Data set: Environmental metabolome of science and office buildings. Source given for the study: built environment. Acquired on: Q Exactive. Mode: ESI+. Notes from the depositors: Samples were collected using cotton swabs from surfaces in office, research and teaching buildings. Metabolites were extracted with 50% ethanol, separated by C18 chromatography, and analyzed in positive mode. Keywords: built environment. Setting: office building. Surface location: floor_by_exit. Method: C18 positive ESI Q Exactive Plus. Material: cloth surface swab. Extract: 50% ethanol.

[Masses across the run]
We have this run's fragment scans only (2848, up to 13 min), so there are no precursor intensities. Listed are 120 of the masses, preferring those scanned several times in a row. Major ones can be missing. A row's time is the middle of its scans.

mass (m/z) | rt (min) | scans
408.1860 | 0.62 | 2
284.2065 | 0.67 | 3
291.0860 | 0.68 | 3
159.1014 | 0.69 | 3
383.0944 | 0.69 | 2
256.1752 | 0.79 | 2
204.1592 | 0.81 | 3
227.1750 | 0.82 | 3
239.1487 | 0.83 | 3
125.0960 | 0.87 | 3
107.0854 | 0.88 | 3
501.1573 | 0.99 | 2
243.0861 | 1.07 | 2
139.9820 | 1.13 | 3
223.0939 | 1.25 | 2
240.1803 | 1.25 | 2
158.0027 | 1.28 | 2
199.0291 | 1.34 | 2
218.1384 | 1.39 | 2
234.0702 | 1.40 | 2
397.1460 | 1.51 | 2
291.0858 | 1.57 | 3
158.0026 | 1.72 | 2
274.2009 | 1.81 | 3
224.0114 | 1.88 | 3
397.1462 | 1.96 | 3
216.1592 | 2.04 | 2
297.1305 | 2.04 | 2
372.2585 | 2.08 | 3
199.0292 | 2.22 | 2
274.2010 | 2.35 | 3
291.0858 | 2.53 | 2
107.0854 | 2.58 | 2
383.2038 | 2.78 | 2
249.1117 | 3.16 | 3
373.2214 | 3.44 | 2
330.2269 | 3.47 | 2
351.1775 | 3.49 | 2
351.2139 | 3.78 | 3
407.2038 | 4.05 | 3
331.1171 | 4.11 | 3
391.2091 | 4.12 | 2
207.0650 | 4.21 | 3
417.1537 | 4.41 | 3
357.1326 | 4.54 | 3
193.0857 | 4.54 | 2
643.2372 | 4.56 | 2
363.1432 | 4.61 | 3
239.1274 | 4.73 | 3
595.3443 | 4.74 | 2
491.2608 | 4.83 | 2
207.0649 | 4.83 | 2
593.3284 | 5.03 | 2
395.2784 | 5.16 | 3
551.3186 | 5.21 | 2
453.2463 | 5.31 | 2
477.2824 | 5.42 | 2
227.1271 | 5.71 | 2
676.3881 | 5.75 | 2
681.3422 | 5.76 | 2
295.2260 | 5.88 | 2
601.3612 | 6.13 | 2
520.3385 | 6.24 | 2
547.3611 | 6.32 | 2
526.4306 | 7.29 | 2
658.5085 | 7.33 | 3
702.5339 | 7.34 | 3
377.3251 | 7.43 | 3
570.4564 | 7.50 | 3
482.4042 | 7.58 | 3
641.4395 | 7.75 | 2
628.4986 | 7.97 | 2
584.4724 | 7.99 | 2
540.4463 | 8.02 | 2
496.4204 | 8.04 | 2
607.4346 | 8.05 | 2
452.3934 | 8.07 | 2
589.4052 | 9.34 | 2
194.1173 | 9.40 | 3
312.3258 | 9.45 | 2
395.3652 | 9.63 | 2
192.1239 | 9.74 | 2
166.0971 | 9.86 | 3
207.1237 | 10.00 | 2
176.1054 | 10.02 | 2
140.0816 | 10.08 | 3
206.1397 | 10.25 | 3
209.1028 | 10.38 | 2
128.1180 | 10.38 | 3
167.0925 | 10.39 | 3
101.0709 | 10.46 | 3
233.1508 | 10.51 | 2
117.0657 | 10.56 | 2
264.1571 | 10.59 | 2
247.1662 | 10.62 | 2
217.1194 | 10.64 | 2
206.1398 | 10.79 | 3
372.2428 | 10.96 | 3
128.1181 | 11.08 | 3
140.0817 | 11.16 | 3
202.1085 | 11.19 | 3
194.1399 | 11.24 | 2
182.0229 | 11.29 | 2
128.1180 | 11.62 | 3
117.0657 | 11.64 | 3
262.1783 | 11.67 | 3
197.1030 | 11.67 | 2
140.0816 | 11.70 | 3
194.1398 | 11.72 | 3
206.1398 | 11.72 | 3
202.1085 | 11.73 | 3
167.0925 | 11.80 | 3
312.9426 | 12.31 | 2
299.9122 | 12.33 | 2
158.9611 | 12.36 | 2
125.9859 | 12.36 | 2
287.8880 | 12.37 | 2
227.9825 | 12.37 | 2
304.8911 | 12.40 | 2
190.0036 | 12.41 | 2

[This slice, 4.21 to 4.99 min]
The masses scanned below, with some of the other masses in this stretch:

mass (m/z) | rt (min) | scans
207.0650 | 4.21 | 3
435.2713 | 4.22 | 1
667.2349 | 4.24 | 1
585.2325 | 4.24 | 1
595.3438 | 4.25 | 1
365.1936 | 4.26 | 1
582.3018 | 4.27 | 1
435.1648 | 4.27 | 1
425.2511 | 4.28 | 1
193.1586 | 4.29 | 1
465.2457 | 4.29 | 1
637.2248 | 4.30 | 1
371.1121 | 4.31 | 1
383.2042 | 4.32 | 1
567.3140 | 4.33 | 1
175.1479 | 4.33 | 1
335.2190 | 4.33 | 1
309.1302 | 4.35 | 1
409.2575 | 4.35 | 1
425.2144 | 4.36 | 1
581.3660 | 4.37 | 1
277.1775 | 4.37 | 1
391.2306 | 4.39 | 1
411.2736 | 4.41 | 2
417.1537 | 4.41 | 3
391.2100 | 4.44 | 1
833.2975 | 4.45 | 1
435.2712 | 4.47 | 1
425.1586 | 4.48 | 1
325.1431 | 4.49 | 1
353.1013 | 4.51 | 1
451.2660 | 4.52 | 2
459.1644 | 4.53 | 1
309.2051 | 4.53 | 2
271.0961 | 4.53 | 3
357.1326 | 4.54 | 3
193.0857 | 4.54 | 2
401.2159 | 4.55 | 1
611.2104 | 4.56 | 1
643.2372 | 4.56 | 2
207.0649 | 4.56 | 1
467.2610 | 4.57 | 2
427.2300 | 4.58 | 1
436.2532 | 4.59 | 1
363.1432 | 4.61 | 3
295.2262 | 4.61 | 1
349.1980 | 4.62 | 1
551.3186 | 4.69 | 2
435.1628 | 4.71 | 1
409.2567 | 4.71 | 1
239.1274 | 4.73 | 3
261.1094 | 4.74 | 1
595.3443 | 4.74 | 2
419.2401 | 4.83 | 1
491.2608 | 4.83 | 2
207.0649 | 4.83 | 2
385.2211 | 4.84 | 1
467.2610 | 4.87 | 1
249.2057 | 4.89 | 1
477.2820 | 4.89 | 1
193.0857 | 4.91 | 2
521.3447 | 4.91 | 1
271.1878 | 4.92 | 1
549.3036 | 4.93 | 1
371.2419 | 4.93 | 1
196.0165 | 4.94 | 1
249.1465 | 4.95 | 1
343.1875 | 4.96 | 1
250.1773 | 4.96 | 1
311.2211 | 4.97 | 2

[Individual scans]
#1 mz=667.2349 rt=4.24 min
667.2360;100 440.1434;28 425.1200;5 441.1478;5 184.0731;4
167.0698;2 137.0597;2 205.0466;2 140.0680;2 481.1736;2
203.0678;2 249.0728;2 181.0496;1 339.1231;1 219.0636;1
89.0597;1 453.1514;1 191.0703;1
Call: [M+Na]+ of C33H40O13; a weak lead is COc1cc(C(O)C(CO)Oc2c(OC)cc(C3OCC4C(c5cc(OC)c(O)c(OC)c5)OCC34)cc2OC)cc(OC)c1O or something close to it. Confidence 0.52.
Structure candidates for C33H40O13 [M+Na]+, most likely first:
  COc1cc(C(O)C(CO)Oc2c(OC)cc(C3OCC4C(c5cc(OC)c(O)c(OC)c5)OCC34)cc2OC)cc(OC)c1O (32%)
  COc1cc(C2OCC3C(c4cc(OC)c(OC(CO)C(O)c5ccc(OC)c(O)c5OC)c(OC)c4)OCC23)cc(OC)c1O (21%)
  something else (47%)
Fragment ions:
  137.0597 C8H9O2+
  167.0698 C9H11O3+
  181.0496 C9H9O4+
  203.0678 C10H12NaO3+
  205.0466 C9H10NaO4+
  249.0728 C11H14NaO5+
  339.1231 C20H19O5+
  425.1200 C21H22NaO8+
  440.1434 C22H25NaO8+•
  667.2360 precursor

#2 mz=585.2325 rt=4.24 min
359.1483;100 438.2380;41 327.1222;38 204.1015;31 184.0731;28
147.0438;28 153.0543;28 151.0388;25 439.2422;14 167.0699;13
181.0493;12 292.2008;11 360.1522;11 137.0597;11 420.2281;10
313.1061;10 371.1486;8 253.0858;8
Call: Ion C31H37O11+, likely [M+H]+ of C31H36O11; structure open. Confidence 0.80.
Structure candidates for C31H36O11 [M+H]+, most likely first:
  COc1cc(C(=O)C(CO)Oc2c(OC)cc(C3Oc4c(OC)cc(CCCO)cc4C3CO)cc2OC)ccc1O (in silico) (17%)
  COC1=CC2(C=C(OC)C1=O)C(CO)C(c1ccc(O)c(OC)c1)OC2C(CO)Oc1ccc(C=CCO)cc1OC (3%)
  something else (80%)
Fragment ions:
  137.0597 C8H9O2+
  147.0438 C9H7O2+
  151.0388 C8H7O3+
  153.0543 C8H9O3+
  167.0699 C9H11O3+
  181.0493 C9H9O4+
  253.0858 C16H13O3+
  313.1061 C18H17O5+
  327.1222 C19H19O5+
  359.1483 C20H23O6+
  371.1486 C21H23O6+
  420.2281 C27H32O4+•
  438.2380 C27H34O5+•

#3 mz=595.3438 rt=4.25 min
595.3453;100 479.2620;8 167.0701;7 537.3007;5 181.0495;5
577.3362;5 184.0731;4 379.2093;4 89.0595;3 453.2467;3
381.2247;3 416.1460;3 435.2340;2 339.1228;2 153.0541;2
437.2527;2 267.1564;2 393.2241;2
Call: Ranked ion formulas (unconfirmed): C30H52NaO10+ 0.83. Top candidate: [M+Na]+ of C30H52O10. Assuming C30H52NaO10+: assigned ions: 537.3007 C27H46NaO9+, 479.2620 C24H40NaO8+, 437.2527 C24H37O7+, 435.2340 C22H36NaO7+, 393.2241 C20H34NaO6+, 381.2247 C19H34NaO6+, 379.2093 C19H32NaO6+, 267.1564 C13H24NaO4+, 181.0495 C9H9O4+, 167.0701 C9H11O3+, 153.0541 C8H9O3+, 89.0595 C4H9O2+. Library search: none.

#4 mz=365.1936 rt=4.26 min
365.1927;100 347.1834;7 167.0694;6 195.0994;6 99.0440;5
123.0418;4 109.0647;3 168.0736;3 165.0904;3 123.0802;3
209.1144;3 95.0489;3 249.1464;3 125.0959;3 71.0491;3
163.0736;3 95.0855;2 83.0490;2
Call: Best ion formula, uncertain: C18H30NaO6+. This scan alone may not settle the call. Confidence 0.73.
Fragment ions:
  71.0491 C4H7O+
  83.0490 C5H7O+
  95.0489 C6H7O+
  95.0855 C7H11+
  99.0440 C5H7O2+
  109.0647 C7H9O+
  123.0418 C5H8NaO2+
  123.0802 C8H11O+
  125.0959 C8H13O+
  163.0736 C8H12NaO2+
  165.0904 C10H13O2+
  167.0694 C9H11O3+ loss of C9H19NaO3
  195.0994 C9H16NaO3+ loss of C9H14O3
  209.1144 C10H18NaO3+ loss of C8H12O3
  249.1464 C13H22NaO3+ loss of C5H8O3
  347.1834 C18H28NaO5+ loss of H2O
  365.1927 precursor

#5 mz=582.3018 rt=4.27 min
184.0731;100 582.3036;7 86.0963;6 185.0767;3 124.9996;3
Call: Fragments with one fitting formula: 86.0963 C5H12N+. Ranked ion formulas (unconfirmed): C31H45NNaO8+ 0.11. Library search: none.

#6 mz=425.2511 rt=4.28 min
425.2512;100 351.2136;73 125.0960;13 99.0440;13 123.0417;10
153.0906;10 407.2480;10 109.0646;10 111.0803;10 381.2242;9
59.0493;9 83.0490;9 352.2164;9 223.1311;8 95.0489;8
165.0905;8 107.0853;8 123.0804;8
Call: Fragments with one fitting formula: 125.0960 C8H13O+, 123.0804 C8H11O+, 111.0803 C7H11O+, 109.0646 C7H9O+, 107.0853 C8H11+, 99.0440 C5H7O2+, 95.0489 C6H7O+, 83.0490 C5H7O+, 59.0493 C3H7O+. Formula: undetermined. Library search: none.

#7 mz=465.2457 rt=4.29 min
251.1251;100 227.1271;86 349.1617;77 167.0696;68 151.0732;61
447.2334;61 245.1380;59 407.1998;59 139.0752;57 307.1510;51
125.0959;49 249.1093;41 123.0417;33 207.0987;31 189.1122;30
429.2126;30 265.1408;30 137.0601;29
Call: Fragments with one fitting formula: 139.0752 C8H11O2+, 125.0959 C8H13O+. Ranked ion formulas (unconfirmed): C23H38NaO8+ 0.18. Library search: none.

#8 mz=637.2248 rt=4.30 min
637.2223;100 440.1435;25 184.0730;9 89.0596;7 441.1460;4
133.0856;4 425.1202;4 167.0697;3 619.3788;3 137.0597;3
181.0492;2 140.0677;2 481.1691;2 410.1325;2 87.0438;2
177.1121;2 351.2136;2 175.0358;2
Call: Fragments with one fitting formula: 137.0597 C8H9O2+, 133.0856 C6H13O3+, 89.0596 C4H9O2+, 87.0438 C4H7O2+. Commonly read as 133.0856 (polyethylene glycol unit), 89.0596 (polyethylene glycol unit), though other structures fit. Formula: undetermined. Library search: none.

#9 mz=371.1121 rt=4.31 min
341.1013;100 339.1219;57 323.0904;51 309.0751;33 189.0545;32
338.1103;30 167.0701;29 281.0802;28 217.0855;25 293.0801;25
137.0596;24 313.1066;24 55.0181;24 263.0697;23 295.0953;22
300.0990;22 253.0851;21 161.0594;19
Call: Best ion formula, uncertain: C20H19O7+. Confidence 0.59.
Fragment ions:
  55.0181 C3H3O+
  137.0596 C8H9O2+
  161.0594 C10H9O2+
  167.0701 C9H11O3+
  189.0545 C11H9O3+ loss of C9H10O4
  217.0855 C13H13O3+ loss of C7H6O4
  253.0851 C16H13O3+ loss of C4H6O4
  263.0697 C17H11O3+ loss of C3H8O4
  281.0802 C17H13O4+ loss of C3H6O3
  293.0801 C18H13O4+ loss of C2H6O3
  295.0953 C18H15O4+ loss of C2H4O3
  300.0990 C17H16O5+•
  309.0751 C18H13O5+ loss of C2H6O2
  313.1066 C18H17O5+ loss of C2H2O2
  323.0904 C19H15O5+ loss of CH4O2
  341.1013 C19H17O6+ loss of CH2O

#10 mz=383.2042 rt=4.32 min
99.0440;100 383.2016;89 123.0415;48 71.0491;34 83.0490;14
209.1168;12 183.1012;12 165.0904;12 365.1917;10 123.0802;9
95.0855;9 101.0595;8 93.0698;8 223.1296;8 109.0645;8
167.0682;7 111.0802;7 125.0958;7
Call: Best ion formula, uncertain: C18H32NaO7+. This ion alone may not settle the call. Confidence 0.68.
Fragment ions:
  71.0491 C4H7O+
  83.0490 C5H7O+
  93.0698 C7H9+
  95.0855 C7H11+
  99.0440 C5H7O2+
  101.0595 C5H9O2+
  109.0645 C7H9O+
  111.0802 C7H11O+
  123.0415 C5H8NaO2+
  123.0802 C8H11O+
  125.0958 C8H13O+
  165.0904 C10H13O2+
  167.0682 C7H12NaO3+
  183.1012 C10H15O3+
  209.1168 C12H17O3+
  223.1296 C11H20NaO3+ loss of C7H12O4
  365.1917 C18H30NaO6+ loss of H2O
  383.2016 precursor

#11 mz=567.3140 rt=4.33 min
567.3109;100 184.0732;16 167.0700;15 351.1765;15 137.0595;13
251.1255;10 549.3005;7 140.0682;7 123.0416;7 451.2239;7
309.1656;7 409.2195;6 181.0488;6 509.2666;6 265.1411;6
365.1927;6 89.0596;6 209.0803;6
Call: Fragments with one fitting formula: 89.0596 C4H9O2+. Commonly read as 89.0596 (polyethylene glycol unit), though other structures fit. Ranked ion formulas (unconfirmed): C29H44N4NaO6+ 0.10. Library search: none.

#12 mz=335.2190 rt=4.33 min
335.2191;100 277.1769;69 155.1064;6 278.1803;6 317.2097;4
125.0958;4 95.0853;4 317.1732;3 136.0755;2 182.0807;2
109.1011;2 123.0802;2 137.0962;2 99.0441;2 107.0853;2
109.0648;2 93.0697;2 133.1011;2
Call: Best ion formula, uncertain: C18H32NaO4+. This spectrum alone may not be enough to confirm it. Confidence 0.67.
Fragment ions:
  95.0853 C7H11+
  125.0958 C8H13O+
  155.1064 C9H15O2+ loss of C9H17NaO2
  277.1769 C15H26NaO3+ loss of C3H6O
  335.2191 precursor

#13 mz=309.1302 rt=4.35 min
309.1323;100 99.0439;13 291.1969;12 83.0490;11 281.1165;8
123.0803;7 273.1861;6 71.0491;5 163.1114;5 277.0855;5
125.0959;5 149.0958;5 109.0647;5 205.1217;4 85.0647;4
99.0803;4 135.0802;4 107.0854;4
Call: Fragments with one fitting formula: 163.1114 C11H15O+, 149.0958 C10H13O+, 135.0802 C9H11O+, 125.0959 C8H13O+, 123.0803 C8H11O+, 109.0647 C7H9O+, 107.0854 C8H11+, 99.0803 C6H11O+, 99.0439 C5H7O2+, 85.0647 C5H9O+, 83.0490 C5H7O+, 71.0491 C4H7O+. Formula: undetermined. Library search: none.

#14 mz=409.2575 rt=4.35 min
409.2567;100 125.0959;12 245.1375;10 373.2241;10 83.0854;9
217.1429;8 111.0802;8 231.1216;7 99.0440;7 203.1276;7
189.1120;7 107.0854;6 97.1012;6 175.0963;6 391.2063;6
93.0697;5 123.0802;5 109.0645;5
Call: Fragments with one fitting formula: 125.0959 C8H13O+, 123.0802 C8H11O+, 111.0802 C7H11O+, 109.0645 C7H9O+, 107.0854 C8H11+, 99.0440 C5H7O2+, 97.1012 C7H13+, 93.0697 C7H9+, 83.0854 C6H11+. Formula: undetermined. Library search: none.

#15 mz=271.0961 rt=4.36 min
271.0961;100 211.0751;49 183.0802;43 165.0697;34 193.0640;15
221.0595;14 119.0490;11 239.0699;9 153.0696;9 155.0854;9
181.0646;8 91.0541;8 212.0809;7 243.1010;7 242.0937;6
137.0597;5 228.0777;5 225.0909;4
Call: [M+H]+ of C16H14O4; a weak lead is COc1cc(C=Cc2ccc(O)c(C=O)c2)ccc1O or something close to it. Confidence 0.51.
Structure candidates for C16H14O4 [M+H]+, most likely first:
  COc1cc(C=Cc2ccc(O)c(C=O)c2)ccc1O (12%)
  COc1cc(C=Cc2ccc(O)cc2)cc(C=O)c1O (in silico) (5%)
  something else (83%)
Fragment ions:
  91.0541 C7H7+ loss of C9H8O4
  119.0490 C8H7O+ loss of C8H8O3
  137.0597 C8H9O2+ loss of C8H6O2
  153.0696 C12H9+ loss of C4H6O4
  155.0854 C12H11+ loss of C4H4O4
  165.0697 C13H9+ loss of C3H6O4
  181.0646 C13H9O+ loss of C3H6O3
  183.0802 C13H11O+ loss of C3H4O3
  193.0640 C14H9O+ loss of C2H6O3
  211.0751 C14H11O2+ loss of C2H4O2
  221.0595 C15H9O2+
  225.0909 C15H13O2+ loss of CH2O2
  228.0777 C14H12O3+•
  239.0699 C15H11O3+ loss of CH4O
  242.0937 C15H14O3+•
  243.1010 C15H15O3+ loss of CO
  271.0961 precursor

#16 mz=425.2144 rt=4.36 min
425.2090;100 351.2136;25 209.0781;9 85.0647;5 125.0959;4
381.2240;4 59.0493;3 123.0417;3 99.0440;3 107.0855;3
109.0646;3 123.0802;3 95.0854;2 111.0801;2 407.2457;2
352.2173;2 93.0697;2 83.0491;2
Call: Neutral losses: CO2 to 381.2240, C2H2O3 to 351.2136. Fragments with one fitting formula: 125.0959 C8H13O+, 123.0802 C8H11O+, 111.0801 C7H11O+, 109.0646 C7H9O+, 107.0855 C8H11+, 99.0440 C5H7O2+, 95.0854 C7H11+, 93.0697 C7H9+, 85.0647 C5H9O+, 83.0491 C5H7O+, 59.0493 C3H7O+. Ranked ion formulas (unconfirmed): C20H34NaO8+ 0.12. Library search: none.

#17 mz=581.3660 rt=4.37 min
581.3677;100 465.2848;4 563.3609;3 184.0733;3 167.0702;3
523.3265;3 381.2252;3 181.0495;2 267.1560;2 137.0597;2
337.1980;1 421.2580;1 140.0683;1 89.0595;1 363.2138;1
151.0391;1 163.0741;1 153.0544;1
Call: Fragments with one fitting formula: 167.0702 C9H11O3+, 153.0544 C8H9O3+, 137.0597 C8H9O2+, 89.0595 C4H9O2+. Commonly read as 89.0595 (polyethylene glycol unit), though other structures fit. Formula: undetermined. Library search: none.

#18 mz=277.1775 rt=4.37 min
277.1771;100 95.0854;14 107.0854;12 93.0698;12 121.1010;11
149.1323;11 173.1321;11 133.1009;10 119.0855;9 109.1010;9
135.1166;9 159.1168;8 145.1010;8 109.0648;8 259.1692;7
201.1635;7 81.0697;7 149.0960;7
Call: Best ion formula, uncertain: C15H26NaO3+. Confidence 0.59.
Fragment ions:
  81.0697 C6H9+ loss of C9H17NaO3
  93.0698 C7H9+ loss of C8H17NaO3
  95.0854 C7H11+ loss of C8H15NaO3
  107.0854 C8H11+ loss of C7H15NaO3
  109.0648 C7H9O+ loss of C8H17NaO2
  109.1010 C8H13+ loss of C7H13NaO3
  119.0855 C9H11+
  121.1010 C9H13+ loss of C6H13NaO3
  133.1009 C10H13+
  135.1166 C10H15+ loss of C5H11NaO3
  145.1010 C11H13+
  149.0960 C10H13O+
  149.1323 C11H17+ loss of C4H9NaO3
  159.1168 C12H15+
  173.1321 C13H17+
  201.1635 C15H21+
  277.1771 precursor

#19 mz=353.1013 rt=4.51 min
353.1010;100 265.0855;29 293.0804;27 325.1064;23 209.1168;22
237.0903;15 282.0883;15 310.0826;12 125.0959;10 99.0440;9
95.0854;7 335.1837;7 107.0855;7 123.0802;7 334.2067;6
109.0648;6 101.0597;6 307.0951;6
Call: Composition C20H17O6+; not identified further. Confidence 1.00.
Fragment ions:
  99.0440 C5H7O2+
  101.0597 C5H9O2+
  107.0855 C8H11+
  109.0648 C7H9O+
  123.0802 C8H11O+
  237.0903 C16H13O2+ loss of C4H4O4
  265.0855 C17H13O3+ loss of C3H4O3
  282.0883 C17H14O4+•
  293.0804 C18H13O4+ loss of C2H4O2
  307.0951 C19H15O4+ loss of CH2O2
  310.0826 C18H14O5+•
  325.1064 C19H17O5+ loss of CO
  353.1010 precursor

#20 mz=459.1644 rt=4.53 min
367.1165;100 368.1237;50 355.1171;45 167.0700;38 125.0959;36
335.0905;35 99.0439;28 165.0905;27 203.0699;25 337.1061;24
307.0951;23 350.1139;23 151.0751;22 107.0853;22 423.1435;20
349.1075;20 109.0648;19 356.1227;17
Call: Best ion formula, uncertain: C24H27O9+. Confidence 0.63.
Fragment ions:
  99.0439 C5H7O2+
  107.0853 C8H11+
  109.0648 C7H9O+
  125.0959 C8H13O+
  151.0751 C9H11O2+
  165.0905 C10H13O2+
  167.0700 C9H11O3+
  203.0699 C12H11O3+
  307.0951 C19H15O4+ loss of C5H12O5
  337.1061 C20H17O5+ loss of C4H10O4
  349.1075 C21H17O5+
  350.1139 C21H18O5+•
  355.1171 C20H19O6+ loss of C4H8O3
  367.1165 C21H19O6+ loss of C3H8O3
  368.1237 C21H20O6+•
  423.1435 C24H23O7+ loss of 2 H2O

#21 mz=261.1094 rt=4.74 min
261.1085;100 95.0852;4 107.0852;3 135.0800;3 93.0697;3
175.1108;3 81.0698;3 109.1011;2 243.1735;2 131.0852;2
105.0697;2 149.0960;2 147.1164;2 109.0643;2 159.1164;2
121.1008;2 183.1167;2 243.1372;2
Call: Ion C13H18NaO4+, likely [M+Na]+ of C13H18O4; structure open. Confidence 0.94.
Fragment ions:
  81.0698 C6H9+ loss of C7H9NaO4
  93.0697 C7H9+ loss of C6H9NaO4
  95.0852 C7H11+ loss of C6H7NaO4
  105.0697 C8H9+ loss of C5H9NaO4
  107.0852 C8H11+ loss of C5H7NaO4
  109.0643 C7H9O+ loss of C6H9NaO3
  109.1011 C8H13+ loss of C5H5NaO4
  121.1008 C9H13+ loss of C4H5NaO4
  131.0852 C10H11+ loss of C3H7NaO4
  135.0800 C9H11O+ loss of C4H7NaO3
  147.1164 C11H15+ loss of C2H3NaO4
  149.0960 C10H13O+ loss of C3H5NaO3
  159.1164 C12H15+ loss of CH3NaO4
  175.1108 C12H15O+ loss of CH3NaO3
  261.1085 precursor

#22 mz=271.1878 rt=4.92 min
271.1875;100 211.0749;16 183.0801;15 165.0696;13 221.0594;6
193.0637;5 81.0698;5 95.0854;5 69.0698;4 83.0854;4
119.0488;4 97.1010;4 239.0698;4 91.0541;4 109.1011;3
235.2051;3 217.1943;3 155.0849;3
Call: Composition C13H28NaO4+; not identified further. This ion alone may not settle the call.

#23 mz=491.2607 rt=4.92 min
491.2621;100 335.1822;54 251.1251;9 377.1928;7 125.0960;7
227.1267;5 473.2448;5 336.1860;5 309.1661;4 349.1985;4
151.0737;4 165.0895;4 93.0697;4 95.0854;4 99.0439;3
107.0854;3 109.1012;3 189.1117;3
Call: Ion C25H40NaO8+, likely [M+Na]+ of C25H40O8; structure open. This scan alone may not settle the call. Confidence 0.72.
Fragment ions:
  93.0697 C7H9+
  95.0854 C7H11+
  99.0439 C5H7O2+
  107.0854 C8H11+
  109.1012 C8H13+
  125.0960 C8H13O+
  151.0737 C7H12NaO2+
  189.1117 C9H17O4+
  227.1267 C12H19O4+
  251.1251 C12H20NaO4+
  309.1661 C15H26NaO5+ loss of C10H14O3
  335.1822 C17H28NaO5+ loss of C8H12O3
  349.1985 C18H30NaO5+ loss of C7H10O3
  377.1928 C19H30NaO6+ loss of C6H10O2
  491.2621 precursor

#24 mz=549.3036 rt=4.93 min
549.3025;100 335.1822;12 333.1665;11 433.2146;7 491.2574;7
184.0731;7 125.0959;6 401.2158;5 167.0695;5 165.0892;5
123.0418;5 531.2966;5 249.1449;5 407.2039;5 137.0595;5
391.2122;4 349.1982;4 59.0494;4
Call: Fragments with one fitting formula: 137.0595 C8H9O2+, 125.0959 C8H13O+, 59.0494 C3H7O+. Ranked ion formulas (unconfirmed): C29H42N4NaO5+ 0.09. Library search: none.

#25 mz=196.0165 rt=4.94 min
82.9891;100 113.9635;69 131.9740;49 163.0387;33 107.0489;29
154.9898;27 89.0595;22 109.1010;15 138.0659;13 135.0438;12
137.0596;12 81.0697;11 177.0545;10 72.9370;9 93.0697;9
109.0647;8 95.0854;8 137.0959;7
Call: Reads as iron adduct ion (FeC6H10N3O+). This scan alone may not settle the call. Confidence 0.72.

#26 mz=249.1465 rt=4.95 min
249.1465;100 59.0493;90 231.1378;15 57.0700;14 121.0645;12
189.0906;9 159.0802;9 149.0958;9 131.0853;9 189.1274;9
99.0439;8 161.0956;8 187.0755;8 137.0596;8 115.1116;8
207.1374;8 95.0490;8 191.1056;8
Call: Fragments with one fitting formula: 149.0958 C10H13O+, 137.0596 C8H9O2+, 131.0853 C10H11+, 121.0645 C8H9O+, 115.1116 C7H15O+, 99.0439 C5H7O2+, 95.0490 C6H7O+, 59.0493 C3H7O+, 57.0700 C4H9+. Formula: undetermined. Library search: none.

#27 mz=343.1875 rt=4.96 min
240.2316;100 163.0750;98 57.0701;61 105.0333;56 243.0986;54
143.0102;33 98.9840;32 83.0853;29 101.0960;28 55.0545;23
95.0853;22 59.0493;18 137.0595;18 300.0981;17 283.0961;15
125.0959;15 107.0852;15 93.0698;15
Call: Composition C14H32O7P+; not identified further. This scan alone may not settle the call. Confidence 0.94.
Fragment ions:
  55.0545 C4H7+
  57.0701 C4H9+
  59.0493 C3H7O+
  83.0853 C6H11+
  93.0698 C7H9+
  95.0853 C7H11+
  98.9840 H4O4P+
  101.0960 C6H13O+
  105.0333 C7H5O+
  107.0852 C8H11+
  125.0959 C8H13O+
  137.0595 C8H9O2+
  143.0102 C2H8O5P+
  163.0750 C10H11O2+
  243.0986 C8H20O6P+ loss of C6H12O

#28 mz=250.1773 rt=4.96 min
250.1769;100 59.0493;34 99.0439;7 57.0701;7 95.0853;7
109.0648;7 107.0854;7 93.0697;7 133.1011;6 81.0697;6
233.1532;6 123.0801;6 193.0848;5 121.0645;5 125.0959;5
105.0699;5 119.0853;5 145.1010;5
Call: Best ion formula, uncertain: C13H25NNaO2+. This ion alone may not settle the call. Confidence 0.62.
Fragment ions:
  57.0701 C4H9+ loss of C9H16NNaO2
  59.0493 C3H7O+ loss of C10H18NNaO
  81.0697 C6H9+ loss of C7H16NNaO2
  93.0697 C7H9+
  95.0853 C7H11+ loss of C6H14NNaO2
  99.0439 C5H7O2+ loss of C8H18NNa
  105.0699 C8H9+
  107.0854 C8H11+
  109.0648 C7H9O+
  119.0853 C9H11+
  121.0645 C8H9O+
  123.0801 C8H11O+
  125.0959 C8H13O+ loss of C5H12NNaO
  133.1011 C10H13+
  145.1010 C11H13+
  250.1769 precursor

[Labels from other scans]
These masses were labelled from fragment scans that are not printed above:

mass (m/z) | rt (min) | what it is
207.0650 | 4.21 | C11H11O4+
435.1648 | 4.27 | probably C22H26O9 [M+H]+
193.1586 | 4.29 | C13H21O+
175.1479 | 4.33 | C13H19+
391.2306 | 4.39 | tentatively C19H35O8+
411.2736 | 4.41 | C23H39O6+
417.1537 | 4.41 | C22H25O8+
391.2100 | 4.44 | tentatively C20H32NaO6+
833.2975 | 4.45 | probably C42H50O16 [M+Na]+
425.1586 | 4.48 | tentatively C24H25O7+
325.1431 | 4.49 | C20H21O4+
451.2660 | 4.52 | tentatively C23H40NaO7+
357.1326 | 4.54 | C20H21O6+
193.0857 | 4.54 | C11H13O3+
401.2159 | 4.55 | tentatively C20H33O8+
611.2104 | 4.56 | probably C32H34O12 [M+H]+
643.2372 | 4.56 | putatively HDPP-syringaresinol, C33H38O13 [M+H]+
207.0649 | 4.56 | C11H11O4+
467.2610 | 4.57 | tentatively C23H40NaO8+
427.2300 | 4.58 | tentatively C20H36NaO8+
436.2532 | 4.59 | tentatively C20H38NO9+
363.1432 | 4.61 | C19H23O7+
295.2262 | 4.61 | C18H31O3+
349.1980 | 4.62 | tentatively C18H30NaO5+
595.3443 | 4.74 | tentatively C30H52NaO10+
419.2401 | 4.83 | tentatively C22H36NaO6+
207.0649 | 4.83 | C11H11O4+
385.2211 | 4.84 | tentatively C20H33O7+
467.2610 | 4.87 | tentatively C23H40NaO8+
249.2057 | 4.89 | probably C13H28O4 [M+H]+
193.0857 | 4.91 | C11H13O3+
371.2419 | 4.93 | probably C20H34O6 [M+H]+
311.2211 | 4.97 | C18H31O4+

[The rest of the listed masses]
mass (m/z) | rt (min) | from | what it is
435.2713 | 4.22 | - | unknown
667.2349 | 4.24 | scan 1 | tentatively COc1cc(C(O)C(CO)Oc2c(OC)cc(C3OCC4C(c5cc(OC)c(O)c(OC)c5)OCC34)cc2OC)cc(OC)c1O or an isomer, C33H40O13 [M+Na]+
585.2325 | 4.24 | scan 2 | probably C31H36O11 [M+H]+
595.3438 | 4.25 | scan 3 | unknown
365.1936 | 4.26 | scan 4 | tentatively C18H30NaO6+
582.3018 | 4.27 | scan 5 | unknown
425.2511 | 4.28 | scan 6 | unknown
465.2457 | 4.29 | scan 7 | unknown
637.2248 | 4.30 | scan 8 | unknown
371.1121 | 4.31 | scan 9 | tentatively C20H19O7+
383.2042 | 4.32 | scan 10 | tentatively C18H32NaO7+
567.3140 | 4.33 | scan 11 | unknown
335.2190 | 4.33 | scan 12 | tentatively C18H32NaO4+
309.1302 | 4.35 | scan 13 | unknown
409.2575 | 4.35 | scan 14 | unknown
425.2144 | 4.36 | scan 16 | unknown
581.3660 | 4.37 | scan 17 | unknown
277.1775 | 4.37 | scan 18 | tentatively C15H26NaO3+
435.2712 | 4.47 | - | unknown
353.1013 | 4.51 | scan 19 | C20H17O6+
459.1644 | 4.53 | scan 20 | tentatively C24H27O9+
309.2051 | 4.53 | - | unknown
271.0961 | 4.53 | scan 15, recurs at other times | tentatively COc1cc(C=Cc2ccc(O)c(C=O)c2)ccc1O or an isomer, C16H14O4 [M+H]+ (perhaps background, or a peak's tail)
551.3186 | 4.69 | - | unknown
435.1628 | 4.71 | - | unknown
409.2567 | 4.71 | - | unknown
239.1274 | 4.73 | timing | probably [M+H]+ of the molecule that gives 261.1094 (C13H18O4)
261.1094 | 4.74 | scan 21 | probably C13H18O4 [M+Na]+
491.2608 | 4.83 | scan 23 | probably C25H40O8 [M+Na]+
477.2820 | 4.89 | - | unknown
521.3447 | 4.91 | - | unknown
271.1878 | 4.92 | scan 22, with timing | probably [M+Na]+ of the molecule that gives 249.2057 (C13H28O4)
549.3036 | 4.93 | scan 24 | unknown
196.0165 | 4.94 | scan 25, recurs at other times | probably an iron adduct ion (perhaps background, or a peak's tail)
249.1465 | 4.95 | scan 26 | unknown
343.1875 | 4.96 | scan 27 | probably C14H32O7P+
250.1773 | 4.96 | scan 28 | tentatively C13H25NNaO2+

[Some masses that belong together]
- At 4.74 min, 2 masses probably come from one molecule, C13H18O4: 261.1094 [M+Na]+ and 239.1274 [M+H]+.
- At 4.89 min, 2 masses probably come from one molecule, C13H28O4: 249.2057 [M+H]+ and 271.1878 [M+Na]+.